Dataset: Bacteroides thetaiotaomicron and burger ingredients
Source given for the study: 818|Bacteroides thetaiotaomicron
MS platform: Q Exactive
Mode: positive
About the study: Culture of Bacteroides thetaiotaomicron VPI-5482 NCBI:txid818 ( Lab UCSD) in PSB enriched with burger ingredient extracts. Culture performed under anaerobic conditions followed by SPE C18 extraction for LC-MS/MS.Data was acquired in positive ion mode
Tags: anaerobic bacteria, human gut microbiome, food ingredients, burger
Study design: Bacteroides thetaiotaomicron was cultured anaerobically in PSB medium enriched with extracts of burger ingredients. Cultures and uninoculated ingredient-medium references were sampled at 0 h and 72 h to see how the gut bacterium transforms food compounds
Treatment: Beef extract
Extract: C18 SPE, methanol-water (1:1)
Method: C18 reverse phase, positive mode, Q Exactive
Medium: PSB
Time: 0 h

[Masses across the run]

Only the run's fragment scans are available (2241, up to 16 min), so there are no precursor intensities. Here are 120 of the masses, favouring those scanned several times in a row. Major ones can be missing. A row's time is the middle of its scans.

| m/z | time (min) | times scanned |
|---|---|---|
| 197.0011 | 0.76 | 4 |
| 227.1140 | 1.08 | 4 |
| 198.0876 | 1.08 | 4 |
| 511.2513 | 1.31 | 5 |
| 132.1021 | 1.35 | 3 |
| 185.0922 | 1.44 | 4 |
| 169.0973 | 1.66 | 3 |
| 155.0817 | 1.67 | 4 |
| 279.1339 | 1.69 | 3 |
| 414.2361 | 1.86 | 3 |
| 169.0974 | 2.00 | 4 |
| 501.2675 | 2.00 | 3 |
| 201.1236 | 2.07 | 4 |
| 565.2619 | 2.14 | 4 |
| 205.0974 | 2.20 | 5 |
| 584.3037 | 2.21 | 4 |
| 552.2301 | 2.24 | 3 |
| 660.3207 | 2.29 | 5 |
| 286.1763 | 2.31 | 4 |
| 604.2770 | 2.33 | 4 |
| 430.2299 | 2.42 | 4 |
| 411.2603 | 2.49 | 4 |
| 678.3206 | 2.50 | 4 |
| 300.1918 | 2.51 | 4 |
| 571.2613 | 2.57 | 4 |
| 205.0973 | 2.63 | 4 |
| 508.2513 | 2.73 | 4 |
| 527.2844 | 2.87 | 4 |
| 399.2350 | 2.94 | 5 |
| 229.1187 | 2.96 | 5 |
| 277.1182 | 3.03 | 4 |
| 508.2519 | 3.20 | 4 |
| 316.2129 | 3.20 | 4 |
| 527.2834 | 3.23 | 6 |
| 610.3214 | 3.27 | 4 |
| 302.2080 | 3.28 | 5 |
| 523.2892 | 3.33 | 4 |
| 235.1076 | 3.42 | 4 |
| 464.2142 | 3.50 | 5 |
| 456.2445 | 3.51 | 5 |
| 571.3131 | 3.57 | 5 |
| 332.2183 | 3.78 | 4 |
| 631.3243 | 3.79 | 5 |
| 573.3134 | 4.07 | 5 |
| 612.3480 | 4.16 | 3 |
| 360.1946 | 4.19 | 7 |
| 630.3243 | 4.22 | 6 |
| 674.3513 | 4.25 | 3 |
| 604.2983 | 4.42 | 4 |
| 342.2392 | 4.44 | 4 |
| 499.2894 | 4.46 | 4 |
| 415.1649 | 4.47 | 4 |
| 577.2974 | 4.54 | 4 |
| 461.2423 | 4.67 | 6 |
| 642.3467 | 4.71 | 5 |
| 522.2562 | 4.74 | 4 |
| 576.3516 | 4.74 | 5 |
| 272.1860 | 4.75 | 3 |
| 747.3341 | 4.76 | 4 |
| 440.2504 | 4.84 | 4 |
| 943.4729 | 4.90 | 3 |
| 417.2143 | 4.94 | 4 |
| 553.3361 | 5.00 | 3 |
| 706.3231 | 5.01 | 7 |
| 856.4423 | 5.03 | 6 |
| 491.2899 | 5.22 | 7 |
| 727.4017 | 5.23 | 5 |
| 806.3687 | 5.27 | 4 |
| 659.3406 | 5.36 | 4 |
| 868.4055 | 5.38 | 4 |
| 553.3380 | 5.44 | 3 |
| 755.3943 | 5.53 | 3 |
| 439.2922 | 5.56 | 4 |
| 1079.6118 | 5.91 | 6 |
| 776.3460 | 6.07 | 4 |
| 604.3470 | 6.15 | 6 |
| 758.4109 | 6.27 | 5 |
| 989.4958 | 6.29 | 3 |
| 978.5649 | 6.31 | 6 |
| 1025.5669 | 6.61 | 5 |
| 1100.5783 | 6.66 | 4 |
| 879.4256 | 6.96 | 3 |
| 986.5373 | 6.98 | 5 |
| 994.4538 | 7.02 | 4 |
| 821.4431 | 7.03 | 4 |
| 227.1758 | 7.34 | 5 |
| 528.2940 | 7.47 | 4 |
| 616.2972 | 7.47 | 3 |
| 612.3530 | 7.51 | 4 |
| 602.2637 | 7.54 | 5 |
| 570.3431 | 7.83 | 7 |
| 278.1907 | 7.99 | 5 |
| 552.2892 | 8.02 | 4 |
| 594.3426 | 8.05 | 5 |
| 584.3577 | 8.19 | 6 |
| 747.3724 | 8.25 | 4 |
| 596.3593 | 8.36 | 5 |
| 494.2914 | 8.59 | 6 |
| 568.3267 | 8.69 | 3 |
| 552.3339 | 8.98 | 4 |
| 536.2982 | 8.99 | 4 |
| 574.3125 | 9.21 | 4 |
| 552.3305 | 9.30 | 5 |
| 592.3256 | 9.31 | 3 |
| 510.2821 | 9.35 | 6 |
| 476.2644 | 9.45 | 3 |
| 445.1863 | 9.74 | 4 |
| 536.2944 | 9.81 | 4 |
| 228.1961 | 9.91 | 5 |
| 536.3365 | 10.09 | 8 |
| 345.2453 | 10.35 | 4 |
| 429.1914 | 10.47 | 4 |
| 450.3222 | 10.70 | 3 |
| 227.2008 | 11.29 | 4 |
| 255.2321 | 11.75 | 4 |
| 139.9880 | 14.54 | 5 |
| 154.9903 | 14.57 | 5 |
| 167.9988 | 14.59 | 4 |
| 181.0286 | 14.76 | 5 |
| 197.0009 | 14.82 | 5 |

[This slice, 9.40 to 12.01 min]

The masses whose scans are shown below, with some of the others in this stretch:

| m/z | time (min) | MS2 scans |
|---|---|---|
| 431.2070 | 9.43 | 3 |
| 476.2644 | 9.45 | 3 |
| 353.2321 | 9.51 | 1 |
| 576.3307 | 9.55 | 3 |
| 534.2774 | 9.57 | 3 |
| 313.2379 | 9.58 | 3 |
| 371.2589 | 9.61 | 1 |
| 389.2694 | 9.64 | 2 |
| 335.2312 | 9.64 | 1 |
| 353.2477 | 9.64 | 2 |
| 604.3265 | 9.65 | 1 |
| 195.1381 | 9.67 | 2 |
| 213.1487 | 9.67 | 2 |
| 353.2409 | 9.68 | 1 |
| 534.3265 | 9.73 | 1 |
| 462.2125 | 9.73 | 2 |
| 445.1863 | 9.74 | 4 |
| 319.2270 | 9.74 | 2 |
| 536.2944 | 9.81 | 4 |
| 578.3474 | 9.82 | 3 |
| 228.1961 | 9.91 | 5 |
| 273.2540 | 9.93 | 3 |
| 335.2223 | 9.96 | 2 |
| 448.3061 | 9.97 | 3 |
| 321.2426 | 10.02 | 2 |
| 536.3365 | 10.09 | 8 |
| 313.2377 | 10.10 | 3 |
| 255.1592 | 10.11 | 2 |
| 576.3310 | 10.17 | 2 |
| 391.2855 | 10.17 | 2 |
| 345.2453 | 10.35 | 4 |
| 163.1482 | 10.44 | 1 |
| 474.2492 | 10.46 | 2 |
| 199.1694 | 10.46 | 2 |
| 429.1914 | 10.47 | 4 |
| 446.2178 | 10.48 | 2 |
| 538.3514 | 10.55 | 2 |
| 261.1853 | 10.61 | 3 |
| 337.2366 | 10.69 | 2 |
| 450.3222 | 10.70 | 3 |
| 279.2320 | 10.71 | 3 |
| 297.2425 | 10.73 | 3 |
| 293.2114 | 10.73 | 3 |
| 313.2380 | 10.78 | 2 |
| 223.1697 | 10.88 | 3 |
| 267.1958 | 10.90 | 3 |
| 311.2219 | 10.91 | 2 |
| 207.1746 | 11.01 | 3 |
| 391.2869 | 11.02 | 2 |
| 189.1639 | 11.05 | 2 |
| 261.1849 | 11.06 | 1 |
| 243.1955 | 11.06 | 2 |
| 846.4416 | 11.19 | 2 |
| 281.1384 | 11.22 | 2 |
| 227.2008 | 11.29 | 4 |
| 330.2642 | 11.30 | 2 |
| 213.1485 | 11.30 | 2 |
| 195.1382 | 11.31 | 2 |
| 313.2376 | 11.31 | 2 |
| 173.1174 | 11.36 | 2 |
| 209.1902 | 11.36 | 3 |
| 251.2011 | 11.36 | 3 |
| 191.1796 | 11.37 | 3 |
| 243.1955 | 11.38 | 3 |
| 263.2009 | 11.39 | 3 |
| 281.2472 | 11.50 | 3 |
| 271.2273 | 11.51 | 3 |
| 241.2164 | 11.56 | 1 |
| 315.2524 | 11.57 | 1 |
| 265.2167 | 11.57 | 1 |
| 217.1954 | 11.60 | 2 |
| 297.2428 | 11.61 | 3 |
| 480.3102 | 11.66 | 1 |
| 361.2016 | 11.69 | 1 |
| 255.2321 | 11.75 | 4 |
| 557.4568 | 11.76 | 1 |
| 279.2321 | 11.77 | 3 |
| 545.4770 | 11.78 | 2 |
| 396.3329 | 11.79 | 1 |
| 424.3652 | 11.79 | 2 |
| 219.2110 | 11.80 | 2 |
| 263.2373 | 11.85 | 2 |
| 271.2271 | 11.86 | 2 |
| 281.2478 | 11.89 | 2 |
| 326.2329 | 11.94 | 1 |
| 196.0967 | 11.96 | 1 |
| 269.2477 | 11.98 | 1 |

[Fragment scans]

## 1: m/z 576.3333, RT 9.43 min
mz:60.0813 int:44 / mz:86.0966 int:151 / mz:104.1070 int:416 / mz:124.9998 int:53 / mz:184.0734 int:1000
Likely formula C28H50NO9P ([M+H]+, ion C28H51NO9P+). Estimated probability 0.97. Class: Glycerophospholipids.
Annotated peaks: m/z 184.0734 C5H15NO4P+; m/z 124.9998 C2H6O4P+; m/z 104.1070 C5H14NO+; m/z 86.0966 C5H12N+; m/z 60.0813 C3H10N+

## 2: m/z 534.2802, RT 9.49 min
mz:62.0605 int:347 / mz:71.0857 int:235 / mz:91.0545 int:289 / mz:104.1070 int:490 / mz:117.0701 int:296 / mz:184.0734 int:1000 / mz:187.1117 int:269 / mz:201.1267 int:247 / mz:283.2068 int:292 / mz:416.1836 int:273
Small ions: 117.0701 C9H9+, 104.1070 C5H14NO+, 91.0545 C7H7+, 71.0857 C5H11+, 62.0605 C2H8NO+. Commonly read as 104.1070 (choline), 91.0545 (benzyl or tropylium), though other structures fit.

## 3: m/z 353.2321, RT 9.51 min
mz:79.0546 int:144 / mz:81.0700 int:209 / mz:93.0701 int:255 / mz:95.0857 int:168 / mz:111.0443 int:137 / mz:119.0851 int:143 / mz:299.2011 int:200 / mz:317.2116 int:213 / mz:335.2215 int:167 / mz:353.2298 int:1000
Mass differences fit H2O to 335.2215, 2 H2O to 317.2116, 3 H2O to 299.2011. Small ions: 119.0851 C9H11+, 111.0443 C6H7O2+, 95.0857 C7H11+, 93.0701 C7H9+, 81.0700 C6H9+, 79.0546 C6H7+.

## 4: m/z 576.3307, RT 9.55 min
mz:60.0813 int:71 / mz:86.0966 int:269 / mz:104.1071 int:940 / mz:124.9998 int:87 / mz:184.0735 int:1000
Likely formula C28H50NO9P ([M+H]+, ion C28H51NO9P+). Estimated probability 0.98. Class: Glycerophospholipids.
Annotated peaks: m/z 184.0735 C5H15NO4P+; m/z 124.9998 C2H6O4P+; m/z 104.1071 C5H14NO+; m/z 86.0966 C5H12N+; m/z 60.0813 C3H10N+

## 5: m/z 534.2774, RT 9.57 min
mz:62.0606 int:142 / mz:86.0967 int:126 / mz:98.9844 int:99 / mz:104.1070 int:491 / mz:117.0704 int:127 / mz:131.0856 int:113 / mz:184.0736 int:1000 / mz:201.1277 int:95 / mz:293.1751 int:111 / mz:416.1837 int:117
Small ions: 131.0856 C10H11+, 117.0704 C9H9+, 104.1070 C5H14NO+, 86.0967 C5H12N+, 62.0606 C2H8NO+. Commonly read as 104.1070 (choline), though other structures fit.

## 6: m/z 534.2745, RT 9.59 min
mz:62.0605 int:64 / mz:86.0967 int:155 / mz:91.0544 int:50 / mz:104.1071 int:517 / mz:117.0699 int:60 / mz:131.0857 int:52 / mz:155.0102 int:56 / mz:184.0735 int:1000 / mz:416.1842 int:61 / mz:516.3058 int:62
Candidate ion formulas, none certain: C25H46NO7P2+, score 0.22. Small ions: 131.0857 C10H11+, 117.0699 C9H9+, 104.1071 C5H14NO+, 86.0967 C5H12N+, 62.0605 C2H8NO+. Commonly read as 104.1071 (choline), though other structures fit.

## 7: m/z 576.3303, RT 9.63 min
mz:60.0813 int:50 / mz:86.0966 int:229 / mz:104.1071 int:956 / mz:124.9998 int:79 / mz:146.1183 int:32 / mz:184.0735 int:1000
Likely formula C28H50NO9P ([M+H]+, ion C28H51NO9P+). Estimated probability 0.98. Class: Glycerophospholipids.
Annotated peaks: m/z 184.0735 C5H15NO4P+; m/z 124.9998 C2H6O4P+; m/z 104.1071 C5H14NO+; m/z 86.0966 C5H12N+; m/z 60.0813 C3H10N+

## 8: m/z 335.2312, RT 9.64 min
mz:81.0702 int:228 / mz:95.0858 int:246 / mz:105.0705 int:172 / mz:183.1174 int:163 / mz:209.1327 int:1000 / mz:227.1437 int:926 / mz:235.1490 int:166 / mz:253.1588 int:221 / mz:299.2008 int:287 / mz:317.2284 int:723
Small ions: 105.0705 C8H9+, 95.0858 C7H11+, 81.0702 C6H9+.

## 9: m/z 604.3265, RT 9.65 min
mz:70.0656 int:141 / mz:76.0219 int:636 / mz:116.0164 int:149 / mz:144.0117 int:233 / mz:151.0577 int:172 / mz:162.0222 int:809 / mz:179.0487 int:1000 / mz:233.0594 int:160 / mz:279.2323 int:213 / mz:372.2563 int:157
Likely formula C28H49N3O9S ([M+H]+, ion C28H50N3O9S+). Estimated probability 0.75. Class: Carboxylic acids and derivatives.
Annotated peaks: m/z 372.2563 C20H38NO3S+; m/z 279.2323 C18H31O2+; m/z 162.0222 C5H8NO3S+; m/z 151.0577 C9H11S+; m/z 144.0117 C5H6NO2S+; m/z 116.0164 C4H6NOS+; m/z 76.0219 C2H6NS+; m/z 70.0656 C4H8N+

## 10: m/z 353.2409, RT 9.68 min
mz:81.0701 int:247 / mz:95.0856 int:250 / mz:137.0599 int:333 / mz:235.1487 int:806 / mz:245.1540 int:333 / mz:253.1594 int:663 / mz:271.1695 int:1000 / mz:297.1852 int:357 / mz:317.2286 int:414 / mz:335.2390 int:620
Small ions: 95.0856 C7H11+, 81.0701 C6H9+.

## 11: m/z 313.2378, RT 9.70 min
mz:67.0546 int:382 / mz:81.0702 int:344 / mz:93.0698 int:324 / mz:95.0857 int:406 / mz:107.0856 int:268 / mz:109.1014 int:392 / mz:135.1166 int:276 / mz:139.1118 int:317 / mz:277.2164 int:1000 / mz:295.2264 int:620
Mass differences fit H2O to 295.2264, 2 H2O to 277.2164. Small ions: 139.1118 C9H15O+, 135.1166 C10H15+, 109.1014 C8H13+, 107.0856 C8H11+, 95.0857 C7H11+, 93.0698 C7H9+, 81.0702 C6H9+, 67.0546 C5H7+.

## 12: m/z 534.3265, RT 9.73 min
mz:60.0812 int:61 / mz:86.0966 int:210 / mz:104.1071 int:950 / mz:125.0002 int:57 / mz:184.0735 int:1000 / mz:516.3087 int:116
Small ions: 104.1071 C5H14NO+, 86.0966 C5H12N+, 60.0812 C3H10N+. Commonly read as 104.1071 (choline), though other structures fit.

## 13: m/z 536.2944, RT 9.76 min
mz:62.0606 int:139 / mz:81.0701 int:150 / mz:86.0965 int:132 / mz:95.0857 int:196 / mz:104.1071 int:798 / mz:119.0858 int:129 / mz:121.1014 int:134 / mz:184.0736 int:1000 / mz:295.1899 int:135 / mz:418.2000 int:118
Candidate ion formulas, none certain: C25H43N3NaO8+, score 0.20. Small ions: 121.1014 C9H13+, 119.0858 C9H11+, 104.1071 C5H14NO+, 95.0857 C7H11+, 86.0965 C5H12N+, 81.0701 C6H9+, 62.0606 C2H8NO+. Commonly read as 104.1071 (choline), though other structures fit.

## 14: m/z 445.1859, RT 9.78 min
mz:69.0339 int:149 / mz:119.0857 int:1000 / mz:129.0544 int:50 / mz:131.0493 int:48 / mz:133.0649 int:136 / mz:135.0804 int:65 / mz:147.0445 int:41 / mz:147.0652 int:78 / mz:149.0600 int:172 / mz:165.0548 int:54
Likely formula C24H28O8 ([M+H]+, ion C24H29O8+). Estimated probability 0.75.
Annotated peaks: m/z 165.0548 C9H9O3+; m/z 149.0600 C9H9O2+; m/z 147.0652 C6H11O4+; m/z 147.0445 C9H7O2+; m/z 135.0804 C9H11O+; m/z 133.0649 C9H9O+; m/z 131.0493 C9H7O+; m/z 129.0544 C6H9O3+; m/z 119.0857 C9H11+; m/z 69.0339 C4H5O+

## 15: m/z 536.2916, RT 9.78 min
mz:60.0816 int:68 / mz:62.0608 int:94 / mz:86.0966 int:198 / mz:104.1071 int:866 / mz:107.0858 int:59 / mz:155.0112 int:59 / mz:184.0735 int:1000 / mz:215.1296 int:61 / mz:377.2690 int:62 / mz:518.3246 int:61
Candidate ion formulas, none certain: C25H48NO7P2+, score 0.31. Small ions: 107.0858 C8H11+, 104.1071 C5H14NO+, 86.0966 C5H12N+. Commonly read as 104.1071 (choline), though other structures fit.

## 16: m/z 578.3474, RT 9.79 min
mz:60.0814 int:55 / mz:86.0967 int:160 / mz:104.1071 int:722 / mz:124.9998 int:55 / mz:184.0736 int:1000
Probably PC 20:2;O, C28H52NO9P, as [M+H]+. Estimated probability 0.83.
Annotated peaks: m/z 184.0736 C5H15NO4P+; m/z 124.9998 C2H6O4P+; m/z 104.1071 C5H14NO+; m/z 86.0967 C5H12N+; m/z 60.0814 C3H10N+

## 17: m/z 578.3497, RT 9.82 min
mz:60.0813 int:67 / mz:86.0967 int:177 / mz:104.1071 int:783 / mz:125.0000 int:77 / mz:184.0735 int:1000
Candidate ion formulas, none certain: C35H48NO6+, score 0.16. Small ions: 104.1071 C5H14NO+, 86.0967 C5H12N+, 60.0813 C3H10N+. Commonly read as 104.1071 (choline), though other structures fit.

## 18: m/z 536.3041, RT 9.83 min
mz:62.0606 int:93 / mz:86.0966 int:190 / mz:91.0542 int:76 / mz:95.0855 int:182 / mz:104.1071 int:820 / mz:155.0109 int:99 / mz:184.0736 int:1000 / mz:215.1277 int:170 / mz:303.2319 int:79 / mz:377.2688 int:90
Candidate ion formulas, none certain: C29H46NO6S+, score 0.64. Assuming C29H46NO6S+: fragments: 377.2688 C23H37O4+, 303.2319 C20H31O2+, 215.1277 C11H19O4+, 104.1071 C5H14NO+, 95.0855 C7H11+, 91.0542 C7H7+, 86.0966 C5H12N+, 62.0606 C2H8NO+.

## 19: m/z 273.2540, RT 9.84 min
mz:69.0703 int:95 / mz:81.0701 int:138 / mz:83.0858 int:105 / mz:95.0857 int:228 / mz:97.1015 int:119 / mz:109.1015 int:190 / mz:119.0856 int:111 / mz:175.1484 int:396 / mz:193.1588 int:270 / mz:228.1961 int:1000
Candidate ion formulas, none certain: C15H33N2O2+, score 0.19. Mass differences fit C2H7N to 228.1961. Small ions: 109.1015 C8H13+, 97.1015 C7H13+, 95.0857 C7H11+, 83.0858 C6H11+, 81.0701 C6H9+, 69.0703 C5H9+.

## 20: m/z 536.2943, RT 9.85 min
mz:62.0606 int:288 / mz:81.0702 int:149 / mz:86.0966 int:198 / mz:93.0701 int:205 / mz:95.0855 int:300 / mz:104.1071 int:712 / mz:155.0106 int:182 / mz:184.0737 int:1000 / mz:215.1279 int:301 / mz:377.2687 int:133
Candidate ion formulas, none certain: C25H43N3NaO8+, score 0.26. Small ions: 104.1071 C5H14NO+, 95.0855 C7H11+, 93.0701 C7H9+, 86.0966 C5H12N+, 81.0702 C6H9+, 62.0606 C2H8NO+. Commonly read as 104.1071 (choline), though other structures fit.

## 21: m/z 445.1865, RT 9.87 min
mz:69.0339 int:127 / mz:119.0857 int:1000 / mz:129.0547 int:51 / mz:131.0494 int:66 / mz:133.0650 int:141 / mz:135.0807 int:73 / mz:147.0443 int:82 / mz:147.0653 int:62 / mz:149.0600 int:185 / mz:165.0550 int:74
Likely formula C24H28O8 ([M+H]+, ion C24H29O8+). Estimated probability 0.75.
Annotated peaks: m/z 165.0550 C9H9O3+; m/z 149.0600 C9H9O2+; m/z 147.0653 C6H11O4+; m/z 147.0443 C9H7O2+; m/z 135.0807 C9H11O+; m/z 133.0650 C9H9O+; m/z 131.0494 C9H7O+; m/z 129.0547 C6H9O3+; m/z 119.0857 C9H11+; m/z 69.0339 C4H5O+

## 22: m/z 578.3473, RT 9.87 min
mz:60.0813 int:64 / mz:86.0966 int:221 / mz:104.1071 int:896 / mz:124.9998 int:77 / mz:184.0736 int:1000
Probably PC 20:2;O, C28H52NO9P, as [M+H]+. Estimated probability 0.83.
Annotated peaks: m/z 184.0736 C5H15NO4P+; m/z 124.9998 C2H6O4P+; m/z 104.1071 C5H14NO+; m/z 86.0966 C5H12N+; m/z 60.0813 C3H10N+

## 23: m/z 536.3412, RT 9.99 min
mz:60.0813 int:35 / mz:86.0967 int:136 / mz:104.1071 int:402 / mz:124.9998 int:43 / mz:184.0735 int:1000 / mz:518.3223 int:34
Candidate ion formulas, none certain: C24H51NNaO10+, score 0.40. Small ions: 104.1071 C5H14NO+, 86.0967 C5H12N+. Commonly read as 104.1071 (choline), though other structures fit.

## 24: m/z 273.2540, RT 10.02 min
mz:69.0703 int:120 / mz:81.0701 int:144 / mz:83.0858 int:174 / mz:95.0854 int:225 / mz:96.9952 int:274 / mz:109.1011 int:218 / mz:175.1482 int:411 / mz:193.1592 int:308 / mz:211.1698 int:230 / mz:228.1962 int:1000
Candidate ion formulas, none certain: C15H33N2O2+, score 0.11. Mass differences fit C2H7N to 228.1962. Small ions: 109.1011 C8H13+, 95.0854 C7H11+, 83.0858 C6H11+, 81.0701 C6H9+, 69.0703 C5H9+.

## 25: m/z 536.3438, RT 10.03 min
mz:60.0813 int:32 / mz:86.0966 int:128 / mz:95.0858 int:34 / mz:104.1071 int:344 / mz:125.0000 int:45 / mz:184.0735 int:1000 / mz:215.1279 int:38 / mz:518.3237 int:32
Small ions: 104.1071 C5H14NO+, 86.0966 C5H12N+. Commonly read as 104.1071 (choline), though other structures fit.

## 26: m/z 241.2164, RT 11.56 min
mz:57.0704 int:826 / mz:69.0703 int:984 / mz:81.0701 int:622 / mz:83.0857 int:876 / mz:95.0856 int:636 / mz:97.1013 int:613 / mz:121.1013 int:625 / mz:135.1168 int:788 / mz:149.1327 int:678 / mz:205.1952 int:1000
Level 3: related to the [M+H-H2O]+ ion of 16-hydroxypalmitic acid, O=C(O)CCCCCCCCCCCCCCCO, with -CH2 (-14.0157 Da). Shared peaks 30, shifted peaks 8. That gives C15H29O2+.
Annotated peaks: m/z 205.1952 C15H25+ (loss of 2 H2O); m/z 121.1013 C9H13+; m/z 97.1013 C7H13+ (loss of C8H16O2); m/z 95.0856 C7H11+ (loss of C8H18O2); m/z 83.0857 C6H11+ (loss of C9H18O2); m/z 81.0701 C6H9+ (loss of C9H20O2); m/z 69.0703 C5H9+ (loss of C10H20O2); m/z 57.0704 C4H9+ (loss of C11H20O2)

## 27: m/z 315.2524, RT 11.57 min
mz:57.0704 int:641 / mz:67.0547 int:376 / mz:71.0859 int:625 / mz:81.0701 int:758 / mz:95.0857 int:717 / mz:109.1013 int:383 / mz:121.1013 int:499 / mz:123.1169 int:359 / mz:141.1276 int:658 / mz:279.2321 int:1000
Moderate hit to 8-hydroxy-8-(3-octyloxiran-2-yl)octanoic acid, CCCCCCCCC1OC1C(O)CCCCCCC(=O)O; C18H34O4 as [M+H]+. The formula is firmer than the structure. In shorthand, FA 18:1;O2. Belongs to Organic acids and derivatives / Hydroxy acids and derivatives.
Annotated peaks: m/z 279.2321 C18H31O2+ (loss of 2 H2O); m/z 141.1276 C9H17O+ (loss of C9H18O3); m/z 123.1169 C9H15+ (loss of C9H20O4); m/z 121.1013 C9H13+; m/z 109.1013 C8H13+; m/z 95.0857 C7H11+; m/z 81.0701 C6H9+; m/z 71.0859 C5H11+; m/z 67.0547 C5H7+; m/z 57.0704 C4H9+

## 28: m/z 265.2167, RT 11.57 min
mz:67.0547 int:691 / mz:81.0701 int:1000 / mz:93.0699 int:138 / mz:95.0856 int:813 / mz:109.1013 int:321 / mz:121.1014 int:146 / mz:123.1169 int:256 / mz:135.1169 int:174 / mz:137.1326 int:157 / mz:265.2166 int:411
The ion is C17H29O2+. Estimated probability 1.00.
Annotated peaks: m/z 265.2166 precursor; m/z 137.1326 C10H17+ (loss of C7H12O2); m/z 135.1169 C10H15+ (loss of C7H14O2); m/z 123.1169 C9H15+ (loss of C8H14O2); m/z 121.1014 C9H13+ (loss of C8H16O2); m/z 109.1013 C8H13+ (loss of C9H16O2); m/z 95.0856 C7H11+ (loss of C10H18O2); m/z 93.0699 C7H9+ (loss of C10H20O2); m/z 81.0701 C6H9+ (loss of C11H20O2); m/z 67.0547 C5H7+ (loss of C12H22O2)

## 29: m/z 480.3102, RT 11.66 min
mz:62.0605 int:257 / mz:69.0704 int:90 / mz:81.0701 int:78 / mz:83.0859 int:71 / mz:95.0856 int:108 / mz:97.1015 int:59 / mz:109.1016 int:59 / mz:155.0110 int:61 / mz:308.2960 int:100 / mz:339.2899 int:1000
LPE 18:1, C23H46NO7P, [M+H]+; lysophosphatidylethanolamine by its class-specific fragments.
Annotated peaks: m/z 339.2899 C21H39O3+ (loss of C2H8NO4P); m/z 308.2960 C20H38NO+ (loss of C3H9O6P); m/z 155.0110 C3H8O5P+; m/z 109.1016 C8H13+; m/z 97.1015 C7H13+; m/z 95.0856 C7H11+; m/z 83.0859 C6H11+; m/z 81.0701 C6H9+; m/z 69.0704 C5H9+; m/z 62.0605 C2H8NO+

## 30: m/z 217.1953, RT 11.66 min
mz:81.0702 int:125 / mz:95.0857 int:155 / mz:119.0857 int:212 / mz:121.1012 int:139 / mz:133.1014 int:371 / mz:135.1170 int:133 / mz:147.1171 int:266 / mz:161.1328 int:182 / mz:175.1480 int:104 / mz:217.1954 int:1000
The ion is C16H25+. Estimated probability 1.00.
Annotated peaks: m/z 217.1954 precursor; m/z 175.1480 C13H19+ (loss of C3H6); m/z 161.1328 C12H17+ (loss of C4H8); m/z 147.1171 C11H15+ (loss of C5H10); m/z 135.1170 C10H15+ (loss of C6H10); m/z 133.1014 C10H13+ (loss of C6H12); m/z 121.1012 C9H13+ (loss of C7H12); m/z 119.0857 C9H11+ (loss of C7H14); m/z 95.0857 C7H11+ (loss of C9H14); m/z 81.0702 C6H9+ (loss of C10H16)

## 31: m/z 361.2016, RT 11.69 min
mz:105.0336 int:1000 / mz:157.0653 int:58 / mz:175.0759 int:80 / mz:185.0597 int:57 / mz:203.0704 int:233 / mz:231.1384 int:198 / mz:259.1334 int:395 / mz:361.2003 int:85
The ion is C21H29O5+. Estimated probability 0.99.
Annotated peaks: m/z 361.2003 precursor; m/z 259.1334 C16H19O3+ (loss of C5H10O2); m/z 231.1384 C15H19O2+ (loss of C6H10O3); m/z 203.0704 C12H11O3+ (loss of C9H18O2); m/z 185.0597 C12H9O2+ (loss of C9H20O3); m/z 175.0759 C11H11O2+ (loss of C10H18O3); m/z 157.0653 C11H9O+; m/z 105.0336 C7H5O+

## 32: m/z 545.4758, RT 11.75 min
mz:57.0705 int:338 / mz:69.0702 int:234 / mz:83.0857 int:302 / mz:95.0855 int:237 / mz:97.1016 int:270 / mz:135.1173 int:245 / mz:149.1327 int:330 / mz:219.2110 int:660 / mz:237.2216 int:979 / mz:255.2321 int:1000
The ion is C32H65O6+. Estimated probability 0.99. Class: Fatty Acyls.
Annotated peaks: m/z 255.2321 C16H31O2+; m/z 237.2216 C16H29O+; m/z 219.2110 C16H27+; m/z 149.1327 C11H17+; m/z 135.1173 C10H15+; m/z 97.1016 C7H13+; m/z 95.0855 C7H11+; m/z 83.0857 C6H11+; m/z 69.0702 C5H9+; m/z 57.0705 C4H9+

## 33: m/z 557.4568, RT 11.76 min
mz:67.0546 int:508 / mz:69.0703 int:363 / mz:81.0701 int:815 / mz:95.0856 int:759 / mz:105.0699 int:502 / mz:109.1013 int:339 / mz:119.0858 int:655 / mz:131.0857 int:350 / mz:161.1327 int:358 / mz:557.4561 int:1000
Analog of DG 36:6; mass difference -56.0262, -C3H4O. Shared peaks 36, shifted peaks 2. That gives C36H60O4 ([M+H]+). Treat the relationship as a lead only.
Annotated peaks: m/z 557.4561 precursor; m/z 161.1327 C12H17+; m/z 131.0857 C10H11+; m/z 119.0858 C9H11+; m/z 109.1013 C8H13+; m/z 105.0699 C8H9+; m/z 95.0856 C7H11+; m/z 81.0701 C6H9+; m/z 69.0703 C5H9+; m/z 67.0546 C5H7+

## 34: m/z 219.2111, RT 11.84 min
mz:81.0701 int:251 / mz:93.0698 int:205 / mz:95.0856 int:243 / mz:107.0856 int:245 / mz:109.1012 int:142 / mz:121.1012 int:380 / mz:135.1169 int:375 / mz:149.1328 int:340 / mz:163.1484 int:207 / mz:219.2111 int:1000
The ion is C16H27+. Estimated probability 1.00.
Annotated peaks: m/z 219.2111 precursor; m/z 163.1484 C12H19+ (loss of C4H8); m/z 149.1328 C11H17+ (loss of C5H10); m/z 135.1169 C10H15+ (loss of C6H12); m/z 121.1012 C9H13+ (loss of C7H14); m/z 109.1012 C8H13+ (loss of C8H14); m/z 107.0856 C8H11+ (loss of C8H16); m/z 95.0856 C7H11+ (loss of C9H16); m/z 93.0698 C7H9+ (loss of C9H18); m/z 81.0701 C6H9+ (loss of C10H18)

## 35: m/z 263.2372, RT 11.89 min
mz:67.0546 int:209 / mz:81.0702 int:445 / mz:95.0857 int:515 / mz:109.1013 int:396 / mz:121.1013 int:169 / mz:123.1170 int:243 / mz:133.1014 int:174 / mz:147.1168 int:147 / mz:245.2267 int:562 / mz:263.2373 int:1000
The ion is C18H31O+. Estimated probability 1.00. Class: Fatty Acyls.
Annotated peaks: m/z 263.2373 precursor; m/z 245.2267 C18H29+ (loss of H2O); m/z 147.1168 C11H15+ (loss of C7H16O); m/z 133.1014 C10H13+ (loss of C8H18O); m/z 123.1170 C9H15+ (loss of C9H16O); m/z 121.1013 C9H13+ (loss of C9H18O); m/z 109.1013 C8H13+ (loss of C10H18O); m/z 95.0857 C7H11+ (loss of C11H20O); m/z 81.0702 C6H9+ (loss of C12H22O); m/z 67.0546 C5H7+ (loss of C13H24O)

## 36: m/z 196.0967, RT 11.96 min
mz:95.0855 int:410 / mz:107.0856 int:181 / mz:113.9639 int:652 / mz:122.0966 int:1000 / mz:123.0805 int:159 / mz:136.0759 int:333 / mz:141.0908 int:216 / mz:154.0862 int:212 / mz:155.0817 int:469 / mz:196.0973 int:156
The ion is C10H14NO3+. Estimated probability 1.00.
Annotated peaks: m/z 196.0973 precursor; m/z 154.0862 C8H12NO2+ (loss of C2H2O); m/z 141.0908 C8H13O2+ (loss of C2HNO); m/z 136.0759 C8H10NO+ (loss of C2H4O2); m/z 123.0805 C8H11O+ (loss of C2H3NO2); m/z 122.0966 C8H12N+ (loss of C2H2O3); m/z 107.0856 C8H11+ (loss of C2H3NO3); m/z 95.0855 C7H11+ (loss of C3H3NO3)

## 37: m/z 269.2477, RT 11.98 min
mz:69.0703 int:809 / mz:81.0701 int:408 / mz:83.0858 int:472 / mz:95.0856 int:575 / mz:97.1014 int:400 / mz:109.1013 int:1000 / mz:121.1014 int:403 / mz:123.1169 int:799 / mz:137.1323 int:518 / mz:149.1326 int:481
Likely formula C17H32O2 ([M+H]+, ion C17H33O2+). Estimated probability 0.85.
Annotated peaks: m/z 137.1323 C10H17+ (loss of C7H16O2); m/z 123.1169 C9H15+ (loss of C8H18O2); m/z 121.1014 C9H13+; m/z 109.1013 C8H13+ (loss of C9H20O2); m/z 97.1014 C7H13+ (loss of C10H20O2); m/z 95.0856 C7H11+ (loss of C10H22O2); m/z 83.0858 C6H11+ (loss of C11H22O2); m/z 81.0701 C6H9+ (loss of C11H24O2); m/z 69.0703 C5H9+
Ranked candidates for C17H32O2 [M+H]+: CC(O)CC1C(C)(O)CCC2C(C)(C)CCCC21C 16%; something else 84%

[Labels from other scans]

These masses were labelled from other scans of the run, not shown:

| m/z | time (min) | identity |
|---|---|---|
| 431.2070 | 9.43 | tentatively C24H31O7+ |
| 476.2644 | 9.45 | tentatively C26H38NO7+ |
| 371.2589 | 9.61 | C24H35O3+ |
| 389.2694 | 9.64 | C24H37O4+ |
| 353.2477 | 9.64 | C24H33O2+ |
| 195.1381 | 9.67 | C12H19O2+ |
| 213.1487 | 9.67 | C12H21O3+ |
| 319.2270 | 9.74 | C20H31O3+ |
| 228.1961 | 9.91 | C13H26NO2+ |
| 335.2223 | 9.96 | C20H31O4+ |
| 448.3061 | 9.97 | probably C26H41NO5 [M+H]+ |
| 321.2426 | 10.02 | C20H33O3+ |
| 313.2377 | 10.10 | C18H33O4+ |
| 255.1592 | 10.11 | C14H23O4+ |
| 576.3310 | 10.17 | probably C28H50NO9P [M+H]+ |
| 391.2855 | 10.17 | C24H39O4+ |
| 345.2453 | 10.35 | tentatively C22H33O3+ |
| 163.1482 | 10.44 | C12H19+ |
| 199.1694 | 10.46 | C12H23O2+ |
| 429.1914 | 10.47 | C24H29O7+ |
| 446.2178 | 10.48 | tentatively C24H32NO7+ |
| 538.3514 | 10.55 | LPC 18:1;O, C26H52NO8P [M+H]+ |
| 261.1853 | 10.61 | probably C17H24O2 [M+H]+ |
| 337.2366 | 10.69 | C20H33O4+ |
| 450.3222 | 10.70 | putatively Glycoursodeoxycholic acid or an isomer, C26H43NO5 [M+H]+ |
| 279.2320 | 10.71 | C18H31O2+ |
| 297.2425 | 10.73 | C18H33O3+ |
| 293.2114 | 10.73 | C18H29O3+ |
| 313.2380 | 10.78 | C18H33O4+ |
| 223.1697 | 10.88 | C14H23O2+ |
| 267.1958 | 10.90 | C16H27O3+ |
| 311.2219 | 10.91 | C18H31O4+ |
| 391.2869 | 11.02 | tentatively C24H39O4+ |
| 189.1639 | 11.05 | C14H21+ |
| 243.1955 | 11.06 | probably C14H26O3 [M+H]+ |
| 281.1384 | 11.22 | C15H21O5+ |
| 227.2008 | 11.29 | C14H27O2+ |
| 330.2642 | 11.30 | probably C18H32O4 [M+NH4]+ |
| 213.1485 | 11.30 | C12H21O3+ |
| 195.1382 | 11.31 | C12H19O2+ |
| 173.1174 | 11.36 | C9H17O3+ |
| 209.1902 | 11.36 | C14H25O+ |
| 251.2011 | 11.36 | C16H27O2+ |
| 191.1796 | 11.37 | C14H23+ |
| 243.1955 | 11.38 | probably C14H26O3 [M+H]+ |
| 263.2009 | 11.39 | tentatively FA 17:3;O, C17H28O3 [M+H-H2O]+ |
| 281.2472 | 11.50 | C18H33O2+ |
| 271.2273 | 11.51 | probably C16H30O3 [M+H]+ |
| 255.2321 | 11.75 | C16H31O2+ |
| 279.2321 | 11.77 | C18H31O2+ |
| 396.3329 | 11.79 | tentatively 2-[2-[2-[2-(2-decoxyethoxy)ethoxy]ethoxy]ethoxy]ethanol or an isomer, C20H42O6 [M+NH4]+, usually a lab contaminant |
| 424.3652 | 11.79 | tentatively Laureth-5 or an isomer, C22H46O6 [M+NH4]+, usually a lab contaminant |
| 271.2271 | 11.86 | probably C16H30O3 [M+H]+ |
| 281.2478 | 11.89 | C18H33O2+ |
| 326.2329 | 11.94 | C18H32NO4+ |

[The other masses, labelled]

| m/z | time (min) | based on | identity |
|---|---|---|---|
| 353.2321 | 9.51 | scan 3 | unknown |
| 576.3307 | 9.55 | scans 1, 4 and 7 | probably C28H50NO9P [M+H]+ |
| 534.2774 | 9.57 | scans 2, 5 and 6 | unknown |
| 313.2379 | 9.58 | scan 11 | unknown |
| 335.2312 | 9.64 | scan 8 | unknown |
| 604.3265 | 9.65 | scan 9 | probably C28H49N3O9S [M+H]+ |
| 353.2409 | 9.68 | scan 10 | unknown |
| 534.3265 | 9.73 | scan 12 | unknown |
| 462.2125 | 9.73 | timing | probably [M+NH4]+ of the molecule that gives 445.1863 (C24H28O8) |
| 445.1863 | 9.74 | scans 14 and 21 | probably C24H28O8 [M+H]+ |
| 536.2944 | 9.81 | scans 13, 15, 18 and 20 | unknown |
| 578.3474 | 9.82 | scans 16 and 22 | likely PC 20:2;O, C28H52NO9P [M+H]+ |
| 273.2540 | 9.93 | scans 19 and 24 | unknown |
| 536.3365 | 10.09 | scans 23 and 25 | unknown |
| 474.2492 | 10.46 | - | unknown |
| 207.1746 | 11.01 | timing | probably [M+H-2H2O]+ of the molecule that gives 243.1955 (C14H26O3) |
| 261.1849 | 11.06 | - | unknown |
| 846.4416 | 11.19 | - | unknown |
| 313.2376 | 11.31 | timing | probably [M+H]+ of the molecule that gives 330.2642 (C18H32O4) |
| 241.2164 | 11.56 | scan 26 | C15H29O2+ |
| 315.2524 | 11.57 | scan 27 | tentatively 8-hydroxy-8-(3-octyloxiran-2-yl)octanoic acid or an isomer, C18H34O4 [M+H]+ |
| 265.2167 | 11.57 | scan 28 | C17H29O2+ |
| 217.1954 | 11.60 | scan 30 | C16H25+ |
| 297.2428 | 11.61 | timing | probably [M+H-H2O]+ of the molecule that gives 315.2524 (C18H34O4) |
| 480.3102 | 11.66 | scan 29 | LPE 18:1, C23H46NO7P [M+H]+ |
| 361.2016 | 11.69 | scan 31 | C21H29O5+ |
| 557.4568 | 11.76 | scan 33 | probably C36H60O4 [M+H]+ |
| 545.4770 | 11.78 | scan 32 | C32H65O6+ |
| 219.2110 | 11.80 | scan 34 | C16H27+ |
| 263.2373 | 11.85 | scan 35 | C18H31O+ |
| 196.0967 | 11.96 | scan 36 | C10H14NO3+ |
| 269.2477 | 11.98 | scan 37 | probably C17H32O2 [M+H]+ |

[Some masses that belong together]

- At 9.74 min, 2 masses probably come from one molecule, C24H28O8: 445.1863 [M+H]+ and 462.2125 [M+NH4]+.
- At 11.06 min, 2 masses probably come from one molecule, C14H26O3: 243.1955 [M+H]+ and 207.1746 [M+H-2H2O]+.
- At 11.30 min, 2 masses probably come from one molecule, C18H32O4: 330.2642 [M+NH4]+ and 313.2376 [M+H]+.
- At 11.57 min, 2 masses probably come from one molecule, tentatively 8-hydroxy-8-(3-octyloxiran-2-yl)octanoic acid or an isomer (C18H34O4): 315.2524 [M+H]+ and 297.2428 [M+H-H2O]+.